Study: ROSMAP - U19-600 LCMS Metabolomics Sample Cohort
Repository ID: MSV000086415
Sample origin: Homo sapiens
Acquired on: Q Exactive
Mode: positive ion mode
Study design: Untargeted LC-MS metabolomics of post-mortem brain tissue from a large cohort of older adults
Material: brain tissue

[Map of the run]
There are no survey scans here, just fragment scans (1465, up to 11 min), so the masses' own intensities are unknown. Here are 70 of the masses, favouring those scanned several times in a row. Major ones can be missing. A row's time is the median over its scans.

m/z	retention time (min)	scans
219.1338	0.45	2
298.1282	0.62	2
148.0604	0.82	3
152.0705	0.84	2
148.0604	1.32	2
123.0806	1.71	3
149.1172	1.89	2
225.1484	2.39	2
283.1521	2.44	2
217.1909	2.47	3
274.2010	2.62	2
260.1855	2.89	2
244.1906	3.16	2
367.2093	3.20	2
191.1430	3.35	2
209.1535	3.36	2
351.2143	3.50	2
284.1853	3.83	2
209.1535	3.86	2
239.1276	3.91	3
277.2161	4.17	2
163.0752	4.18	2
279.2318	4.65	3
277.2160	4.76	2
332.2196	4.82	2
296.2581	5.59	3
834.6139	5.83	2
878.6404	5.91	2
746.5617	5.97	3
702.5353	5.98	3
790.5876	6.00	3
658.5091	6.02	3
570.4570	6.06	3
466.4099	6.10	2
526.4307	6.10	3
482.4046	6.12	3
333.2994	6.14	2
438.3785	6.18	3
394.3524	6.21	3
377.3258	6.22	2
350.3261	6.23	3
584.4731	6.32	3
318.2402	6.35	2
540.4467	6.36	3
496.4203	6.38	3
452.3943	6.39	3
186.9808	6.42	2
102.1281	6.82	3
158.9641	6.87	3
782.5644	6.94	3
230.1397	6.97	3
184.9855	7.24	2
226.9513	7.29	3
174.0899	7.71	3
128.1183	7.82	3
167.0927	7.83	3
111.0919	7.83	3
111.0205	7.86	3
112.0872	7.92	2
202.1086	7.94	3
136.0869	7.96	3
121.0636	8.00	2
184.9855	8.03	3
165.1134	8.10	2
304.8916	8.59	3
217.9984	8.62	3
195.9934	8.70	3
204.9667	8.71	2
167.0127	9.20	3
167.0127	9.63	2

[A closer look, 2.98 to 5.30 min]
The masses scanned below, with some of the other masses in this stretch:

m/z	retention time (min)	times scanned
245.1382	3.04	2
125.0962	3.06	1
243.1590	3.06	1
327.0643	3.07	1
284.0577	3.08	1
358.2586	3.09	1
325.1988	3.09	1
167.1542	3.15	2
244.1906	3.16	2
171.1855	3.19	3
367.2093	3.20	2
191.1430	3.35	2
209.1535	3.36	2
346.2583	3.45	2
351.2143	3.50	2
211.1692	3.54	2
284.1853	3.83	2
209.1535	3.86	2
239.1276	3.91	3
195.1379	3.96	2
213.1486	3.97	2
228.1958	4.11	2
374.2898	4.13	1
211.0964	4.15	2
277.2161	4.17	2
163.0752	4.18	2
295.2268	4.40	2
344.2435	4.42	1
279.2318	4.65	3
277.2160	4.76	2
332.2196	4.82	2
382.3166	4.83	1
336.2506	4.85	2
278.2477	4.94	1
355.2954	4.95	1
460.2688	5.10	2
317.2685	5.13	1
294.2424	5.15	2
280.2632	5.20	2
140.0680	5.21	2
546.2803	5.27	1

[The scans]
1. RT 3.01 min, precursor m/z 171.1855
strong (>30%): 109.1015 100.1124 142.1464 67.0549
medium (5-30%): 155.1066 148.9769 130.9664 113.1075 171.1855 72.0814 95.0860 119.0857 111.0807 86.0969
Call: Ion C10H23N2+, likely [M+H]+ of C10H22N2; structure open. (p = 0.84).
Peak formulas, by exact mass: 67.0549: C5H7+; 72.0814: C4H10N+ (C6H13N lost); 86.0969: C5H12N+ (C5H11N lost); 100.1124: C6H14N+ (C4H9N lost); 113.1075: C6H13N2+ (C4H10 lost); 171.1855: precursor

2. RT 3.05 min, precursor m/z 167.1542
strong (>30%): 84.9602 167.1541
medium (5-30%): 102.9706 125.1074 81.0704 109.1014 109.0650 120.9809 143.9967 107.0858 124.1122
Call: Best ion formula, uncertain: C10H19N2+. The call may need more than this one scan. Some main peaks are unassigned, so the spectrum may be mixed.

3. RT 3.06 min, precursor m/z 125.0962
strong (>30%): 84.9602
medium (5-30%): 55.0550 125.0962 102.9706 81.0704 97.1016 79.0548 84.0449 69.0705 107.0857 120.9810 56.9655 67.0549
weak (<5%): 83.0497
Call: Ion C8H13O+, likely [M+H]+ of C8H12O; structure open. Some main peaks are unassigned, so the spectrum may be mixed.

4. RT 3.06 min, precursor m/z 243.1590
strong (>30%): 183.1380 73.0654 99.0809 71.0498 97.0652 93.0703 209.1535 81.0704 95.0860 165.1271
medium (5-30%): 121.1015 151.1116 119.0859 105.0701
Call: Ion C13H23O4+, likely [M+H]+ of C13H22O4; structure open. (p = 0.89).
Peak formulas, by exact mass: 71.0498: C4H7O+; 73.0654: C4H9O+; 81.0704: C6H9+; 93.0703: C7H9+; 95.0860: C7H11+; 97.0652: C6H9O+; 99.0809: C6H11O+; 105.0701: C8H9+; 119.0859: C9H11+; 121.1015: C9H13+; 151.1116: C10H15O+ (C3H8O3 lost); 165.1271: C11H17O+ (C2H6O3 lost); 183.1380: C11H19O2+ (C2H4O2 lost)

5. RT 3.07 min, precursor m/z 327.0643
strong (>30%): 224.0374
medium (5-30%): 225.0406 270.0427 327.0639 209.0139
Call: Ion C13H15N2O6S+, likely [M+H]+ of C13H14N2O6S; structure open. This scan alone may not settle the call. (p = 0.89).
Peak formulas, by exact mass: 224.0374: C10H10NO3S+; 270.0427: C11H12NO5S+ (C2H3NO lost); 327.0639: precursor

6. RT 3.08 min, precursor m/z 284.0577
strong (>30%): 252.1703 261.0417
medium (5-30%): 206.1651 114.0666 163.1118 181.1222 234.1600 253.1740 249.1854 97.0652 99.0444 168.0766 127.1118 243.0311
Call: Fragments with one fitting formula: 99.0444 C5H7O2+, 97.0652 C6H9O+.

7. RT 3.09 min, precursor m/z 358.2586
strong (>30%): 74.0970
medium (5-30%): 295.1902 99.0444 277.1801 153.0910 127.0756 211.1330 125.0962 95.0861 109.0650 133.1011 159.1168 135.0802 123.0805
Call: Best ion formula, uncertain: C19H36NO5+. (p = 0.81).
Peak formulas, by exact mass: 95.0861: C7H11+; 99.0444: C5H7O2+; 109.0650: C7H9O+; 123.0805: C8H11O+; 125.0962: C8H13O+; 127.0756: C7H11O2+; 133.1011: C10H13+; 135.0802: C9H11O+; 153.0910: C9H13O2+; 159.1168: C12H15+; 211.1330: C12H19O3+; 277.1801: C17H25O3+; 295.1902: C17H27O4+

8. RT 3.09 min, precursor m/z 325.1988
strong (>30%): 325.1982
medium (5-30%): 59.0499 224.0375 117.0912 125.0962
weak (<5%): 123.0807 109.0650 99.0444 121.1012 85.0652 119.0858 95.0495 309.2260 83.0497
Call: Ion C16H30NaO5+, likely [M+Na]+ of C16H30O5; structure open. Another ion of the same compound would help confirm this. (p = 0.73).
Peak formulas, by exact mass: 59.0499: C3H7O+; 83.0497: C5H7O+; 85.0652: C5H9O+; 95.0495: C6H7O+; 99.0444: C5H7O2+; 109.0650: C7H9O+; 117.0912: C6H13O2+; 119.0858: C9H11+; 121.1012: C9H13+; 123.0807: C8H11O+; 125.0962: C8H13O+; 325.1982: precursor

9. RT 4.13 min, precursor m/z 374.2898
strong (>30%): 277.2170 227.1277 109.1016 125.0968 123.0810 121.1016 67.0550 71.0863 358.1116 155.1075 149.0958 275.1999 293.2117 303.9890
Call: Ion formula C20H40NO5+; adduct and structure open. (p = 0.92).
Peak formulas, by exact mass: 67.0550: C5H7+; 71.0863: C5H11+; 109.1016: C8H13+; 121.1016: C9H13+; 123.0810: C8H11O+; 125.0968: C8H13O+; 149.0958: C10H13O+; 155.1075: C9H15O2+; 277.2170: C18H29O2+; 293.2117: C18H29O3+

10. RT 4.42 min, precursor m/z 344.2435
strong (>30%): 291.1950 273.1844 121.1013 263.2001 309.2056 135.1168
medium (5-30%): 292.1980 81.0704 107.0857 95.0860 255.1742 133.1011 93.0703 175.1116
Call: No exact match. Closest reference: alprostadil, CCCCCC(O)C=CC1C(O)CC(=O)C1CCCCCCC(=O)O ([M+NH4]+ 372.2744), shifted by -28.0313 (-C2H4). Ion C18H34NO5+, neutral C18H30O5. The scaffold is a hypothesis.
Peak formulas, by exact mass: 81.0704: C6H9+; 93.0703: C7H9+; 95.0860: C7H11+; 107.0857: C8H11+; 121.1013: C9H13+; 133.1011: C10H13+; 135.1168: C10H15+; 175.1116: C12H15O+; 255.1742: C18H23O+; 263.2001: C17H27O2+; 273.1844: C18H25O2+; 291.1950: C18H27O3+ (2 H2O + NH3 lost); 309.2056: C18H29O4+ (H2O + NH3 lost)

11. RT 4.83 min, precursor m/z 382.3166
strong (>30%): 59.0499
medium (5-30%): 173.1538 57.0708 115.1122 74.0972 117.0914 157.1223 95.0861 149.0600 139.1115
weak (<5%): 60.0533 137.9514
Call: Ion C19H44NO6+, likely [M+NH4]+ of C19H40O6; structure open. (p = 0.96).
Candidates for C19H40O6 [M+NH4]+, with the chance of each: 5,8,11,14-tetramethyl-4,7,10,13,16-pentaoxaicosan-2-ol, CCCCOCC(C)OCC(C)OCC(C)OCC(C)OCC(C)O 0.16; CCCCOC(C)COC(C)COC(C)COC(C)COC(C)CO 0.14; CC(C)COC(C)COC(C)COC(C)COC(C)COC(C)CO 0.04; something else 0.66
Peak formulas, by exact mass: 57.0708: C4H9+; 59.0499: C3H7O+; 95.0861: C7H11+; 115.1122: C7H15O+; 117.0914: C6H13O2+; 139.1115: C9H15O+; 157.1223: C9H17O2+; 173.1538: C10H21O2+

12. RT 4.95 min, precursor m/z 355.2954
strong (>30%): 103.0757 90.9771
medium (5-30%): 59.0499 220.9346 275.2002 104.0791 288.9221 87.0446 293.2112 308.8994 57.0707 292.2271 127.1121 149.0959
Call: Ion formula C20H39N2O3+; adduct and structure open. Another ion of the same compound would help confirm this. (p = 0.93).
Peak formulas, by exact mass: 57.0707: C4H9+; 59.0499: C3H7O+; 87.0446: C4H7O2+; 103.0757: C5H11O2+; 127.1121: C8H15O+; 149.0959: C10H13O+; 292.2271: C18H30NO2+

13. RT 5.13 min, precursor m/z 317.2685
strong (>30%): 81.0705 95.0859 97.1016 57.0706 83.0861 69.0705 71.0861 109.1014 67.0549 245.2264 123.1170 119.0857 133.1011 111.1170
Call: Level 3: C18H36O4 | [M+H]+ | 9,10-Dihydroxystearic acid or isomer | CCCCCCCCC(O)C(O)CCCCCCCC(=O)O Lipid shorthand: FA 18:0;O2. Chain, branch and double-bond positions are not determined.
Peak formulas, by exact mass: 57.0706: C4H9+; 67.0549: C5H7+; 69.0705: C5H9+; 71.0861: C5H11+; 81.0705: C6H9+; 83.0861: C6H11+; 95.0859: C7H11+; 97.1016: C7H13+; 109.1014: C8H13+

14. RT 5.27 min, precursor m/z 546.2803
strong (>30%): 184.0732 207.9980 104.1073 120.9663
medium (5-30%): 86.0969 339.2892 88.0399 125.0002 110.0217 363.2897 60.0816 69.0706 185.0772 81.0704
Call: Ion formula C24H46NNaO9P+; adduct and structure open. Another ion of the same compound would help confirm this. (p = 0.96).
Peak formulas, by exact mass: 60.0816: C3H10N+; 69.0706: C5H9+; 81.0704: C6H9+; 86.0969: C5H12N+; 88.0399: C3H6NO2+; 104.1073: C5H14NO+; 110.0217: C3H5NNaO2+; 207.9980: C3H8NNaO6P+; 339.2892: C21H39O3+; 363.2897: C23H39O3+

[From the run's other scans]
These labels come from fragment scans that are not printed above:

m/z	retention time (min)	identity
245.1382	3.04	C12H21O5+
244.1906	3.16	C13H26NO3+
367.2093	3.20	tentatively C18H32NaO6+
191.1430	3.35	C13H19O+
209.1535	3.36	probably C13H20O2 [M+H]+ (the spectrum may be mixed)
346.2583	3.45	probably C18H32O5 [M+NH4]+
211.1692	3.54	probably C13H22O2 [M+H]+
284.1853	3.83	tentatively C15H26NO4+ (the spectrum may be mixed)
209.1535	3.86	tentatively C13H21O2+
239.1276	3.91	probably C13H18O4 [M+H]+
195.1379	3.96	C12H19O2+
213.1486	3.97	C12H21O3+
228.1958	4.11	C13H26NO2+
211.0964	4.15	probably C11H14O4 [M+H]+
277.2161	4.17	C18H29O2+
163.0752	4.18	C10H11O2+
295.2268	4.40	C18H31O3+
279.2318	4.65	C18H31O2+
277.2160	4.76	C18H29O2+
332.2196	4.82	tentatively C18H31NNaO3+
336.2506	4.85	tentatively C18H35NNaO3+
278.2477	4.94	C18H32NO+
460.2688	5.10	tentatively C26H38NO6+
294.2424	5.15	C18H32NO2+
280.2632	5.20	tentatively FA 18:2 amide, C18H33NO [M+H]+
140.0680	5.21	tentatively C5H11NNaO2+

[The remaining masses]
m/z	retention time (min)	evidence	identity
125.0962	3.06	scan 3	probably C8H12O [M+H]+ (the spectrum may be mixed)
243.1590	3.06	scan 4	probably C13H22O4 [M+H]+
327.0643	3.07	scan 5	probably C13H14N2O6S [M+H]+
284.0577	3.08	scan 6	not assigned
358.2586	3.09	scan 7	tentatively C19H36NO5+
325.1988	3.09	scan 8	probably C16H30O5 [M+Na]+
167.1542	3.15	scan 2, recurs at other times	tentatively C10H19N2+ (the spectrum may be mixed) (perhaps background, or a peak's tail)
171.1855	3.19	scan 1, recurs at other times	probably C10H22N2 [M+H]+ (perhaps background, or a peak's tail)
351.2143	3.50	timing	probably [M+Na]+ of the molecule that gives 346.2583 (C18H32O5)
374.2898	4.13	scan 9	C20H40NO5+
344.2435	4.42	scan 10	probably C18H30O5 [M+NH4]+
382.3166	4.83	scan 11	probably C19H40O6 [M+NH4]+
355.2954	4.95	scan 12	probably C20H39N2O3+
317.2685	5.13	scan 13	tentatively 9,10-Dihydroxystearic acid or an isomer, C18H36O4 [M+H]+
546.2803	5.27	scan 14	probably C24H46NNaO9P+

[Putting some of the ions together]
- At 3.45 min, 2 masses probably come from one molecule, C18H32O5: 346.2583 [M+NH4]+ and 351.2143 [M+Na]+.